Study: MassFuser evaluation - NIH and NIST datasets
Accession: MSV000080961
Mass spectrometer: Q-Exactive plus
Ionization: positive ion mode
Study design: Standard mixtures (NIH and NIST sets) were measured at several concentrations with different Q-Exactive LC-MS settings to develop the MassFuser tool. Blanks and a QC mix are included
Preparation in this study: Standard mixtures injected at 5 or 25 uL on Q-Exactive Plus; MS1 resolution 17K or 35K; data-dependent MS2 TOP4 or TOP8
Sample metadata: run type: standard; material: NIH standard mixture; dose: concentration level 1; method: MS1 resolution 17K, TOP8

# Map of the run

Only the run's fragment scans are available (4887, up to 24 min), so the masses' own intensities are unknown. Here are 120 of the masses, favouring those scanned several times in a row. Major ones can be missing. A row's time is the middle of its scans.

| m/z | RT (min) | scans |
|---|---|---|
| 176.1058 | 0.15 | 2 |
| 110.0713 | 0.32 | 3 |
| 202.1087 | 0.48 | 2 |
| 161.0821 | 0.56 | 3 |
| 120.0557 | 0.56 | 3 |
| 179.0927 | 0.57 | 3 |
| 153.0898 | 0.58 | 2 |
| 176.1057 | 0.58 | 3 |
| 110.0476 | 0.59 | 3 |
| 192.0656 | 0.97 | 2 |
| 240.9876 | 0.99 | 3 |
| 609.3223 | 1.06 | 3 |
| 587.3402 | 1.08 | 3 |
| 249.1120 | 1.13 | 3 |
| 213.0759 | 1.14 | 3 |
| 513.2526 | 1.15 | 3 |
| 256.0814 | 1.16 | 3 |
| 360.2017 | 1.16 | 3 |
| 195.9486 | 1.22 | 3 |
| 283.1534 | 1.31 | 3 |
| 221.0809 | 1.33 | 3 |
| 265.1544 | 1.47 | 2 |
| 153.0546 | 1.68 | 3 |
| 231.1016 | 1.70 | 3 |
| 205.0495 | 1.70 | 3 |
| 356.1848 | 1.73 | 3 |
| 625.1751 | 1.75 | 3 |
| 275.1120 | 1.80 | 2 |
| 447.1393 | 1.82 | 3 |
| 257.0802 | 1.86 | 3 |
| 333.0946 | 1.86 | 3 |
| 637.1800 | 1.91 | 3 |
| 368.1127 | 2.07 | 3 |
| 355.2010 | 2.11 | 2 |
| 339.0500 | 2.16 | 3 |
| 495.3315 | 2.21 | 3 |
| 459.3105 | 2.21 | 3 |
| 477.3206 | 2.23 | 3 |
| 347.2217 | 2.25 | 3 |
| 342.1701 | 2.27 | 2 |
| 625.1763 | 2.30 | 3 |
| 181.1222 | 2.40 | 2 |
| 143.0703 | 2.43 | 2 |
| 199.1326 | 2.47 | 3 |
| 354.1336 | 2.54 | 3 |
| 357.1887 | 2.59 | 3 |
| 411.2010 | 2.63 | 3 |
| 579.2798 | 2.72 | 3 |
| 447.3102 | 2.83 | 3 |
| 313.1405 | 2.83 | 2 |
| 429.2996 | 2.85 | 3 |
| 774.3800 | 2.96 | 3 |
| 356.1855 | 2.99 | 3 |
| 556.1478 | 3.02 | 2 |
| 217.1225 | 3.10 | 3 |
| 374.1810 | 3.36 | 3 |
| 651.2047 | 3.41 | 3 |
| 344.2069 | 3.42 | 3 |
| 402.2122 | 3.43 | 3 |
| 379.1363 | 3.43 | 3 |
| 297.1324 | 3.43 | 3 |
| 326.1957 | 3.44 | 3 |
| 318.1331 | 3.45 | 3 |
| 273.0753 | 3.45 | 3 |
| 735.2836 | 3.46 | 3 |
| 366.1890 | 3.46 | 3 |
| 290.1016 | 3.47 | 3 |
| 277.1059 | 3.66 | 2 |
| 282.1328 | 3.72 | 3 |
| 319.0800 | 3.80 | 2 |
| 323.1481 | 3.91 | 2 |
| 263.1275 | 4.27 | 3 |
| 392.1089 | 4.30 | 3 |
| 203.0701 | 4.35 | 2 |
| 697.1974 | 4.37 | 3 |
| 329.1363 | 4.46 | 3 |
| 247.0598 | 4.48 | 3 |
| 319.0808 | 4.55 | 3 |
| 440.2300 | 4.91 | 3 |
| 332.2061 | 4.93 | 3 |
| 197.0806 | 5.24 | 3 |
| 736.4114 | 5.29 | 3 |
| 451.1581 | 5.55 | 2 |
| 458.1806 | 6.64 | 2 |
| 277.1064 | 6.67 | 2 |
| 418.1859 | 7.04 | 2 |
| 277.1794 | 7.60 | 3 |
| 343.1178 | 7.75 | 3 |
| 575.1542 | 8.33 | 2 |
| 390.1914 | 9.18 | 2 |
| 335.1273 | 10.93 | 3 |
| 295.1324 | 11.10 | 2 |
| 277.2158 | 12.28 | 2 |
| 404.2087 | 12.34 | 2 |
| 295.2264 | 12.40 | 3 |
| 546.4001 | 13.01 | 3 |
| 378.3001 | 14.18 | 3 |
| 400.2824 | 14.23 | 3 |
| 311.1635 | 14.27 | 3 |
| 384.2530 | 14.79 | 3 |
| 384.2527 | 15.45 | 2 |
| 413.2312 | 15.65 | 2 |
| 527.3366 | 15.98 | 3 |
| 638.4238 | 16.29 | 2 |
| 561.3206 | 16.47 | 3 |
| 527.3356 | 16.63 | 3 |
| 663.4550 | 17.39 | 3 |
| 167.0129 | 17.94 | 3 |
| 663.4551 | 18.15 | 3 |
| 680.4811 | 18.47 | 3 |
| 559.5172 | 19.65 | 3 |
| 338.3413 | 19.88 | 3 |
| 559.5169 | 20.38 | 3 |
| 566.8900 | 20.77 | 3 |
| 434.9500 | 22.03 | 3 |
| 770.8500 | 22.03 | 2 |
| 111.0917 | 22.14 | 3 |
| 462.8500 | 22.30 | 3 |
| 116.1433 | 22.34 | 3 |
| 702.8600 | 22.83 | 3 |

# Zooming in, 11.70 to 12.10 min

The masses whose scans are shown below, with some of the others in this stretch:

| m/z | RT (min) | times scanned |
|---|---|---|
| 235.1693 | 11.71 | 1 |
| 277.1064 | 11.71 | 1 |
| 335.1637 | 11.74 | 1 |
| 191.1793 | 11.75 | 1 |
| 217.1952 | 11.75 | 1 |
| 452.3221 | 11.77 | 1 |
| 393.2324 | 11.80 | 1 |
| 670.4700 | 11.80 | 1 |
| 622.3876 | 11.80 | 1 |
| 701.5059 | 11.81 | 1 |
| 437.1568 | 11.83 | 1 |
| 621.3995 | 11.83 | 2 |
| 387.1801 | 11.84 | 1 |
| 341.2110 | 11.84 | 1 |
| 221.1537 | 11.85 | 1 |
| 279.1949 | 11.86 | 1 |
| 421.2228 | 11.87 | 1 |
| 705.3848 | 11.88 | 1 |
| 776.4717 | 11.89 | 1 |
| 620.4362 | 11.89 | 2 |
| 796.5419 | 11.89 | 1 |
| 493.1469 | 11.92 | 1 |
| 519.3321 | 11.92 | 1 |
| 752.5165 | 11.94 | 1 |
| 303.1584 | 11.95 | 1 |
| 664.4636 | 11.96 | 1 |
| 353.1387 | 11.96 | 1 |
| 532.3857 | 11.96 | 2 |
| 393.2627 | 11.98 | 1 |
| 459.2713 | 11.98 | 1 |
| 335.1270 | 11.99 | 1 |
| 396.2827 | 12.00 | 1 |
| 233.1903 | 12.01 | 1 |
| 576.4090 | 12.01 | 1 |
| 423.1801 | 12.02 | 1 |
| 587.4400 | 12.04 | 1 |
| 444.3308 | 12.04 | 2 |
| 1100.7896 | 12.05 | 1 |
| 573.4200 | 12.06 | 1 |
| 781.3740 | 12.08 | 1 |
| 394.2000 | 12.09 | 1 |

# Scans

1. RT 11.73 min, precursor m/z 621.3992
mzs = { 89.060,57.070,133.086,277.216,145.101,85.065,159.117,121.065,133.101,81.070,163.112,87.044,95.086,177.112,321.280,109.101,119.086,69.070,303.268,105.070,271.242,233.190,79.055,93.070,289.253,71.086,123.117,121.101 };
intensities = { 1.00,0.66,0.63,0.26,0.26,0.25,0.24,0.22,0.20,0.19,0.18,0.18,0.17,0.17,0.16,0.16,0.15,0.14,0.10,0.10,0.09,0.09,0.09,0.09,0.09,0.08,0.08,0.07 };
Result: The ion is C35H57O9+.
Peak assignments: 57.070 C4H9+; 69.070 C5H9+; 71.086 C5H11+; 79.055 C6H7+; 81.070 C6H9+; 85.065 C5H9O+; 87.044 C4H7O2+; 93.070 C7H9+; 95.086 C7H11+; 105.070 C8H9+; 109.101 C8H13+; 119.086 C9H11+; 121.065 C8H9O+; 121.101 C9H13+; 123.117 C9H15+; 133.101 C10H13+; 145.101 C11H13+; 159.117 C12H15+; 163.112 C11H15O+; 233.190 C16H25O+; 271.242 C20H31+; 277.216 C18H29O2+; 289.253 C20H33O+; 303.268 C21H35O+; 321.280 C21H37O2+

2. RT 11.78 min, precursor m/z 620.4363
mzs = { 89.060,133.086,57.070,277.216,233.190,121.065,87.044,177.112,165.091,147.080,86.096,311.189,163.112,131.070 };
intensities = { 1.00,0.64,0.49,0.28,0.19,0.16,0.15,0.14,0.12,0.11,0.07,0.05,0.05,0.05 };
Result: The ion is C32H62NO10+.
Peak assignments: 57.070 C4H9+; 87.044 C4H7O2+; 89.060 C4H9O2+; 121.065 C8H9O+; 131.070 C6H11O3+; 133.086 C6H13O3+; 147.080 C10H11O+; 163.112 C11H15O+; 165.091 C10H13O2+; 177.112 C8H17O4+; 233.190 C16H25O+; 277.216 C18H29O2+

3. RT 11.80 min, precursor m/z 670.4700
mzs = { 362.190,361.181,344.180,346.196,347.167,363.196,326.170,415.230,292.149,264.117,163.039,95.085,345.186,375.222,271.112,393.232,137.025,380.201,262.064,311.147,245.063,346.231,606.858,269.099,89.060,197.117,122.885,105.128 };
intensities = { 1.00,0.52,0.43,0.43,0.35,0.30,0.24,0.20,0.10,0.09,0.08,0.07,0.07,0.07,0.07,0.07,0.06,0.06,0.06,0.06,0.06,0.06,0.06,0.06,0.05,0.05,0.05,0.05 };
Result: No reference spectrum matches. No confident formula. Low-mass fragments fit 95.085 C7H11+, 89.060 C4H9O2+.

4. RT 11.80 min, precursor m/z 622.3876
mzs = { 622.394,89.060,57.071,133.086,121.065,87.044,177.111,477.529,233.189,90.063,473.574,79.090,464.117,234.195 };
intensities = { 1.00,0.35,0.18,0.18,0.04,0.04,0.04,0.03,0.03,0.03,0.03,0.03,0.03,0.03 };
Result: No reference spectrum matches. No confident formula. Low-mass fragments fit 133.086 C6H13O3+, 89.060 C4H9O2+, 87.044 C4H7O2+, 57.071 C4H9+. Commonly read as 133.086 (polyethylene glycol unit), 89.060 (polyethylene glycol unit), though other structures fit.

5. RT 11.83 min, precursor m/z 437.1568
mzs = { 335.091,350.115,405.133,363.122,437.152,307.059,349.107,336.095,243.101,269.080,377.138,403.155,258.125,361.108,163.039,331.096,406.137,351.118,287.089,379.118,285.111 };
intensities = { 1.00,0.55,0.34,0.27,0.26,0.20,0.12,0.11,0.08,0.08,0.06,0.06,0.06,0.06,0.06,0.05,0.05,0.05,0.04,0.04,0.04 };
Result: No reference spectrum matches. Ranked ion formulas (unconfirmed): C25H25O7+, score 0.50; C23H26NaO7+, score 0.33; C17H29N2O9S+, score 0.16.

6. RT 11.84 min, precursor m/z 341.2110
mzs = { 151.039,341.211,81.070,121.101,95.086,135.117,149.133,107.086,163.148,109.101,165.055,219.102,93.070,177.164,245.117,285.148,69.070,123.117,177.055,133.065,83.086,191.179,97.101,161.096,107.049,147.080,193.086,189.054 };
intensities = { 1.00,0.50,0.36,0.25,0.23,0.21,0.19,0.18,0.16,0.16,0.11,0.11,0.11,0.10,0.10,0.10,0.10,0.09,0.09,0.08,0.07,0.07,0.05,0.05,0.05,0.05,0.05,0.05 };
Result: The ion is C22H29O3+.
Peak assignments: 69.070 C5H9+; 81.070 C6H9+; 83.086 C6H11+; 93.070 C7H9+; 95.086 C7H11+; 97.101 C7H13+; 107.049 C7H7O+; 107.086 C8H11+; 109.101 C8H13+; 121.101 C9H13+; 123.117 C9H15+; 133.065 C9H9O+; 135.117 C10H15+; 147.080 C10H11O+ (loss of C12H18O2); 149.133 C11H17+ (loss of C11H12O3); 151.039 C8H7O3+ (loss of C14H22); 161.096 C11H13O+ (loss of C11H16O2); 163.148 C12H19+ (loss of C10H10O3); 165.055 C9H9O3+ (loss of C13H20); 177.055 C10H9O3+ (loss of C12H20); 177.164 C13H21+ (loss of C9H8O3); 189.054 C11H9O3+ (loss of C11H20); 191.179 C14H23+ (loss of C8H6O3); 193.086 C11H13O3+ (loss of C11H16); 219.102 C13H15O3+ (loss of C9H14); 245.117 C15H17O3+ (loss of C7H12); 285.148 C18H21O3+ (loss of C4H8); 341.211 precursor

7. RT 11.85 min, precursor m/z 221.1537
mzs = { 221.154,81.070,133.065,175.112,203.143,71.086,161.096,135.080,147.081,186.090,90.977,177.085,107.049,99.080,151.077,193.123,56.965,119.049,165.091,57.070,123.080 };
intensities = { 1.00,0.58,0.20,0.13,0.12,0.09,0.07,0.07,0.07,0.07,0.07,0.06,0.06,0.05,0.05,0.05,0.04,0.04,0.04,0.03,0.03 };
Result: The ion is C14H21O2+.
Peak assignments: 57.070 C4H9+ (loss of C10H12O2); 71.086 C5H11+ (loss of C9H10O2); 81.070 C6H9+ (loss of C8H12O2); 99.080 C6H11O+ (loss of C8H10O); 107.049 C7H7O+ (loss of C7H14O); 119.049 C8H7O+ (loss of C6H14O); 123.080 C8H11O+ (loss of C6H10O); 133.065 C9H9O+ (loss of C5H12O); 135.080 C9H11O+ (loss of C5H10O); 147.081 C10H11O+ (loss of C4H10O); 161.096 C11H13O+ (loss of C3H8O); 165.091 C10H13O2+ (loss of C4H8); 175.112 C12H15O+ (loss of C2H6O); 193.123 C12H17O2+ (loss of C2H4); 203.143 C14H19O+ (loss of H2O); 221.154 precursor

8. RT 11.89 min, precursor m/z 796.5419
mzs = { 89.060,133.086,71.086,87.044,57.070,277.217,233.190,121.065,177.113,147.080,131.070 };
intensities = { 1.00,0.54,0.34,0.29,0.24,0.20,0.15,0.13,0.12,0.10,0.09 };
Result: Likely formula C40H74O14 ([M+NH4]+, ion C40H78NO14+).
Peak assignments: 57.070 C4H9+; 71.086 C5H11+; 87.044 C4H7O2+; 89.060 C4H9O2+; 121.065 C8H9O+; 131.070 C6H11O3+; 133.086 C6H13O3+; 147.080 C10H11O+; 177.113 C8H17O4+; 233.190 C16H25O+; 277.217 C18H29O2+
Ranked candidates for C40H74O14 [M+NH4]+: Triton X-100.13, CC(C)(C)CC(C)(C)c1ccc(OCCOCCOCCOCCOCCOCCOCCOCCOCCOCCOCCOCCOCCO)cc1 0.48; CCCCCCCCc1ccc(OCCOCCOCCOCCOCCOCCOCCOCCOCCOCCOCCOCCOCCO)cc1 0.15; none of these 0.37

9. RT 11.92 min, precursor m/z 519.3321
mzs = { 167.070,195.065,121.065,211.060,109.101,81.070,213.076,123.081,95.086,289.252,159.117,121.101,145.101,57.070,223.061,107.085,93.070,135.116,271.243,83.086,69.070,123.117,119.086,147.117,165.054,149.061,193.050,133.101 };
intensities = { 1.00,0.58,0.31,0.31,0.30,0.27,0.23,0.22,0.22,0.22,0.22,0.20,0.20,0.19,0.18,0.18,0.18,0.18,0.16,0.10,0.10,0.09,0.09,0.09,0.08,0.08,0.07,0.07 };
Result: Tentative composition C30H47O7+.
Peak assignments: 57.070 C4H9+; 69.070 C5H9+; 81.070 C6H9+; 83.086 C6H11+; 93.070 C7H9+; 95.086 C7H11+; 107.085 C8H11+; 109.101 C8H13+; 119.086 C9H11+; 121.065 C8H9O+; 121.101 C9H13+; 123.081 C8H11O+; 123.117 C9H15+; 133.101 C10H13+; 135.116 C10H15+; 145.101 C11H13+; 147.117 C11H15+; 149.061 C9H9O2+; 159.117 C12H15+; 165.054 C9H9O3+; 167.070 C9H11O3+; 193.050 C10H9O4+; 195.065 C10H11O4+; 211.060 C10H11O5+; 213.076 C10H13O5+; 223.061 C11H11O5+; 271.243 C20H31+; 289.252 C20H33O+
Ranked candidates for C30H46O7 [M+H]+: Cucurbitacin F, CC(C)(O)C=CC(=O)C(C)(O)C1C(O)CC2(C)C3CC=C4C(CC(O)C(O)C4(C)C)C3(C)C(=O)CC12C 0.27; none of these 0.73

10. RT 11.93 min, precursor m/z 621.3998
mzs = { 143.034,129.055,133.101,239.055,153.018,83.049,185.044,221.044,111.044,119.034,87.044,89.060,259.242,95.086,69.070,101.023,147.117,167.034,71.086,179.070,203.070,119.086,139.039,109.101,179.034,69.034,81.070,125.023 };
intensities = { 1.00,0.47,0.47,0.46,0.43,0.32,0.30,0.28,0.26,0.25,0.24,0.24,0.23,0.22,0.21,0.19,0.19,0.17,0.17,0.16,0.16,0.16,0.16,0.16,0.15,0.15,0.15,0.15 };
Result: Tentative composition C35H57O9+. This scan alone may not settle the call.
Peak assignments: 69.034 C4H5O+; 69.070 C5H9+; 71.086 C5H11+; 81.070 C6H9+; 83.049 C5H7O+; 87.044 C4H7O2+; 95.086 C7H11+; 101.023 C4H5O3+; 109.101 C8H13+; 111.044 C6H7O2+; 119.034 C4H7O4+; 119.086 C9H11+; 125.023 C6H5O3+; 129.055 C6H9O3+; 133.101 C10H13+; 139.039 C7H7O3+; 143.034 C6H7O4+; 147.117 C11H15+; 153.018 C7H5O4+; 167.034 C8H7O4+; 179.034 C9H7O4+; 179.070 C10H11O3+; 185.044 C8H9O5+; 203.070 C12H11O3+; 221.044 C11H9O5+; 239.055 C11H11O6+; 259.242 C19H31+

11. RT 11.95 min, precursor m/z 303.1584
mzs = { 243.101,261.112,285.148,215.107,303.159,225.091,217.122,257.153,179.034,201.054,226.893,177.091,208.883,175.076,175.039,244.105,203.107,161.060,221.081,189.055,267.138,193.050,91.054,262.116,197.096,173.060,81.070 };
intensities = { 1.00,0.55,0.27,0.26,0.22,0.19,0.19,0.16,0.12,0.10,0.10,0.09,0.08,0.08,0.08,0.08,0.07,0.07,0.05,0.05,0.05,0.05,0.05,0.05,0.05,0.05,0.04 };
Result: The ion is C18H23O4+.
Peak assignments: 81.070 C6H9+; 91.054 C7H7+; 161.060 C10H9O2+ (loss of C8H14O2); 173.060 C11H9O2+ (loss of C7H14O2); 175.039 C10H7O3+ (loss of C8H16O); 175.076 C11H11O2+ (loss of C7H12O2); 177.091 C11H13O2+ (loss of C7H10O2); 179.034 C9H7O4+ (loss of C9H16); 189.055 C11H9O3+ (loss of C7H14O); 193.050 C10H9O4+ (loss of C8H14); 197.096 C14H13O+ (loss of C4H10O3); 201.054 C12H9O3+ (loss of C6H14O); 203.107 C13H15O2+ (loss of C5H8O2); 215.107 C14H15O2+ (loss of C4H8O2); 217.122 C14H17O2+ (loss of C4H6O2); 221.081 C12H13O4+ (loss of C6H10); 225.091 C15H13O2+; 243.101 C15H15O3+ (loss of C3H8O); 257.153 C17H21O2+ (loss of CH2O2); 261.112 C15H17O4+ (loss of C3H6); 267.138 C18H19O2+ (loss of 2 H2O); 285.148 C18H21O3+ (loss of H2O); 303.159 precursor

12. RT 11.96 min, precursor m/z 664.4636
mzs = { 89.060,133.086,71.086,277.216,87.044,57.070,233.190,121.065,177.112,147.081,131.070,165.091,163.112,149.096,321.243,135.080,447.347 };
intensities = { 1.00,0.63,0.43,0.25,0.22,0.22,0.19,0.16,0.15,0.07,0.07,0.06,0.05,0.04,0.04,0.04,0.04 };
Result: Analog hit: Nonoxynol-9 | CCCCCCCCCc1ccc(OCCOCCOCCOCCOCCOCCOCCOCCOCCO)cc1 | [M+NH4]+ | delta +30.0106 | +CH2O. Formula C34H62O11, [M+NH4]+. The formula is firmer than the structure.
Peak assignments: 57.070 C4H9+; 71.086 C5H11+; 87.044 C4H7O2+; 89.060 C4H9O2+; 121.065 C8H9O+; 131.070 C6H11O3+; 133.086 C6H13O3+; 135.080 C9H11O+; 147.081 C10H11O+; 149.096 C10H13O+; 163.112 C11H15O+; 165.091 C10H13O2+; 177.112 C8H17O4+; 277.216 C18H29O2+; 321.243 C20H33O3+

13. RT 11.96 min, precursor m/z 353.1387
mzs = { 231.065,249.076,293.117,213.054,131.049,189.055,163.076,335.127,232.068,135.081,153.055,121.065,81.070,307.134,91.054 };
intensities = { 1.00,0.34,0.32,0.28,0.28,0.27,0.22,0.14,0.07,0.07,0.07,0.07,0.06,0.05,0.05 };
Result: Likely formula C21H20O5 ([M+H]+, ion C21H21O5+).
Peak assignments: 81.070 C6H9+; 91.054 C7H7+; 121.065 C8H9O+; 131.049 C9H7O+; 135.081 C9H11O+; 153.055 C8H9O3+; 163.076 C10H11O2+ (loss of C11H10O3); 189.055 C11H9O3+ (loss of C10H12O2); 213.054 C13H9O3+ (loss of C8H12O2); 231.065 C13H11O4+ (loss of C8H10O); 249.076 C13H13O5+ (loss of C8H8); 293.117 C19H17O3+ (loss of C2H4O2); 307.134 C20H19O3+ (loss of CH2O2); 335.127 C21H19O4+ (loss of H2O)
Ranked candidates for C21H20O5 [M+H]+: Tephrosone, CC1(C)OC2Oc3ccc(C(=O)C=Cc4ccccc4)c(O)c3C2C1O 0.08; CC1(C)C=Cc2c(O)c3c(c(CO)c2O1)OC(c1ccccc1)CC3=O (in silico) 0.08; none of these 0.84

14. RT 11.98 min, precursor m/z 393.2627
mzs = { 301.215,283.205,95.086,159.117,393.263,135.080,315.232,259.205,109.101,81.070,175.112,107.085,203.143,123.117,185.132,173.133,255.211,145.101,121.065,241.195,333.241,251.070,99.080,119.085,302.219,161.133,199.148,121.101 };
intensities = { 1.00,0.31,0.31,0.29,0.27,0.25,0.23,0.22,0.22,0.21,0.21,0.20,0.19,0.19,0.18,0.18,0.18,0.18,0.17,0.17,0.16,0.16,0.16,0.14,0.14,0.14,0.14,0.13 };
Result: Likely formula C23H36O5 ([M+H]+, ion C23H37O5+).
Peak assignments: 81.070 C6H9+; 95.086 C7H11+; 99.080 C6H11O+; 107.085 C8H11+; 109.101 C8H13+; 119.085 C9H11+; 121.065 C8H9O+; 121.101 C9H13+; 123.117 C9H15+; 135.080 C9H11O+; 145.101 C11H13+; 159.117 C12H15+; 161.133 C12H17+; 173.133 C13H17+; 175.112 C12H15O+; 185.132 C14H17+; 199.148 C15H19+ (loss of C8H18O5); 203.143 C14H19O+ (loss of C9H18O4); 241.195 C18H25+ (loss of C5H12O5); 255.211 C19H27+ (loss of C4H10O5); 259.205 C18H27O+ (loss of C5H10O4); 283.205 C20H27O+; 301.215 C20H29O2+ (loss of C3H8O3); 315.232 C21H31O2+ (loss of C2H6O3); 333.241 C21H33O3+ (loss of C2H4O2); 393.263 precursor
Ranked candidates for C23H36O5 [M+H]+: COC(=O)CC(C)CCC1(C)C(C)C(OC(C)=O)CC2(C)C(C)=CC(=O)CC21 (in silico) 0.07; COC(=O)CC(C)CCC1(C)C(C)CCC2(C)C(COC(C)=O)=CC(=O)CC21 (in silico) 0.04; COC(=O)CC(C)CCC1=C(C)C(=O)C(OC(C)=O)C2C(C)(C)CCCC12C 0.03; none of these 0.86

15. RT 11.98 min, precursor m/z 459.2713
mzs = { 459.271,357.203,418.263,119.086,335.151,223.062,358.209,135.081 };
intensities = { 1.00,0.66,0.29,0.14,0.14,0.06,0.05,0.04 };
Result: Likely formula C25H40O6 ([M+Na]+, ion C25H40NaO6+).
Peak assignments: 119.086 C9H11+; 135.081 C9H11O+; 357.203 C20H30NaO4+ (loss of C5H10O2); 459.271 precursor

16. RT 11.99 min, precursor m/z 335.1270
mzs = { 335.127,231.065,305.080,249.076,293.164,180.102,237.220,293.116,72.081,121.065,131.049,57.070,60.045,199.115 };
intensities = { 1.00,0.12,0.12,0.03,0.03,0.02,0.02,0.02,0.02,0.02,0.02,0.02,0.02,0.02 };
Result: Elutes with scan 13, and the two masses fit one molecule, C21H20O5, as [M+H]+ there and [M+H-H2O]+ here. That would make the ion C21H19O4+.
Peak assignments: 57.070 C4H9+; 121.065 C8H9O+; 131.049 C9H7O+; 231.065 C13H11O4+ (loss of C8H8); 293.116 C19H17O3+ (loss of C2H2O); 305.080 C19H13O4+ (loss of C2H6); 335.127 precursor

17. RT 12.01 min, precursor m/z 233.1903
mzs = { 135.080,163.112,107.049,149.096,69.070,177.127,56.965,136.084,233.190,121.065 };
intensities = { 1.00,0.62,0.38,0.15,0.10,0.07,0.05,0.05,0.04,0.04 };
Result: The ion is C16H25O+. Possibly formed in the source.
Peak assignments: 69.070 C5H9+ (loss of C11H16O); 107.049 C7H7O+ (loss of C9H18); 121.065 C8H9O+ (loss of C8H16); 135.080 C9H11O+ (loss of C7H14); 149.096 C10H13O+ (loss of C6H12); 163.112 C11H15O+ (loss of C5H10); 177.127 C12H17O+ (loss of C4H8); 233.190 precursor

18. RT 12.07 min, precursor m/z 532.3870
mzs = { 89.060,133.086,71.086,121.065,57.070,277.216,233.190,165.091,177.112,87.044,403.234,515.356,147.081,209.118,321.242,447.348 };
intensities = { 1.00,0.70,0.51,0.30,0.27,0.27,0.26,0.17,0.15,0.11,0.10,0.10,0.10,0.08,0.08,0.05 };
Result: Likely CC(C)(C)CC(C)(C)c1ccc(OCCOCCOCCOCCOCCOCCOCCO)cc1 (C28H50O8, [M+NH4]+).
Peak assignments: 57.070 C4H9+; 71.086 C5H11+; 87.044 C4H7O2+; 121.065 C8H9O+; 147.081 C10H11O+; 165.091 C10H13O2+; 209.118 C12H17O3+; 233.190 C16H25O+; 277.216 C18H29O2+; 403.234 C20H35O8+ (loss of C8H19N); 515.356 C28H51O8+ (loss of NH3)
Ranked candidates for C28H50O8 [M+NH4]+: CC(C)(C)CC(C)(C)c1ccc(OCCOCCOCCOCCOCCOCCOCCO)cc1 0.76; none of these 0.24

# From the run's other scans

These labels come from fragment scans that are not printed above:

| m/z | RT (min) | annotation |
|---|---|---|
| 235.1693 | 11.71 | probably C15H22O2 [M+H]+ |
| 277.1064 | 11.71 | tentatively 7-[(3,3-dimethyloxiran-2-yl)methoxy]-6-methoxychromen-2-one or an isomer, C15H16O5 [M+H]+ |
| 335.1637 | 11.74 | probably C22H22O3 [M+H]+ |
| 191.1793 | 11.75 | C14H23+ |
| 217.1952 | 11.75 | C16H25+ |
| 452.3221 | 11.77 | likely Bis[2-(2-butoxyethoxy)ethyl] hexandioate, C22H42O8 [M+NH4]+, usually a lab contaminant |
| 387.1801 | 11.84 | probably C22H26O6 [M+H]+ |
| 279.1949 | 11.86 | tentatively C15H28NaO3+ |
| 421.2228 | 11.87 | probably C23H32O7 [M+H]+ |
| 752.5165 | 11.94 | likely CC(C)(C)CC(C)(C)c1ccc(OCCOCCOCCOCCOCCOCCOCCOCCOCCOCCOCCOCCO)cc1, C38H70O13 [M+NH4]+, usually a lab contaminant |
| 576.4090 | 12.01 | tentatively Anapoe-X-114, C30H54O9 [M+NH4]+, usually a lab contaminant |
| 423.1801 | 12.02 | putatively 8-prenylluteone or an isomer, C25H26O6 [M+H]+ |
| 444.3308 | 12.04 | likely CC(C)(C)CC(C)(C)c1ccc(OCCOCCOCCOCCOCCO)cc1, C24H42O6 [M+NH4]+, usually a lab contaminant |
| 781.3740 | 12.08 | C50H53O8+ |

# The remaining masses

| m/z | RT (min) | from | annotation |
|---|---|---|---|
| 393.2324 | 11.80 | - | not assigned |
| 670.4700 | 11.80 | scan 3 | not assigned |
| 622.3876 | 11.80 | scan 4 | not assigned |
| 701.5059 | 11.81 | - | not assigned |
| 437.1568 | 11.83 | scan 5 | not assigned |
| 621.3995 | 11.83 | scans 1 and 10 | C35H57O9+ |
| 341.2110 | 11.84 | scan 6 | C22H29O3+ |
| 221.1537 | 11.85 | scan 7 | C14H21O2+ |
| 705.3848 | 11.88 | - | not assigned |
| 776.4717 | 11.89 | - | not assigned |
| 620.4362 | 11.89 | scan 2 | C32H62NO10+ |
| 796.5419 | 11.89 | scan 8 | probably C40H74O14 [M+NH4]+ |
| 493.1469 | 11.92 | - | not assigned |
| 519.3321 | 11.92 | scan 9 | tentatively C30H47O7+ |
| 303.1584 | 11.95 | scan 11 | C18H23O4+ |
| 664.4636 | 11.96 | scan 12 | probably C34H62O11 [M+NH4]+ |
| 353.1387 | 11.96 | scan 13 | probably C21H20O5 [M+H]+ |
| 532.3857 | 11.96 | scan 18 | likely CC(C)(C)CC(C)(C)c1ccc(OCCOCCOCCOCCOCCOCCOCCO)cc1, C28H50O8 [M+NH4]+, usually a lab contaminant |
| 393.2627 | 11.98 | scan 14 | probably C23H36O5 [M+H]+ |
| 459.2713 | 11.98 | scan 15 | probably C25H40O6 [M+Na]+ |
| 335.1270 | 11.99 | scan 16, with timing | probably [M+H-H2O]+ of the molecule that gives 353.1387 (C21H20O5) |
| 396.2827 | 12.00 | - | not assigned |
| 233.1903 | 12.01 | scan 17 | C16H25O+ |
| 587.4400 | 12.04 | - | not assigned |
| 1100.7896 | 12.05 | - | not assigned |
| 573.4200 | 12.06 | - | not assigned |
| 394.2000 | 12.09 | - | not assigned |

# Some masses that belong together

- At 11.96 min, 2 masses probably come from one molecule, C21H20O5: 353.1387 [M+H]+ and 335.1270 [M+H-H2O]+.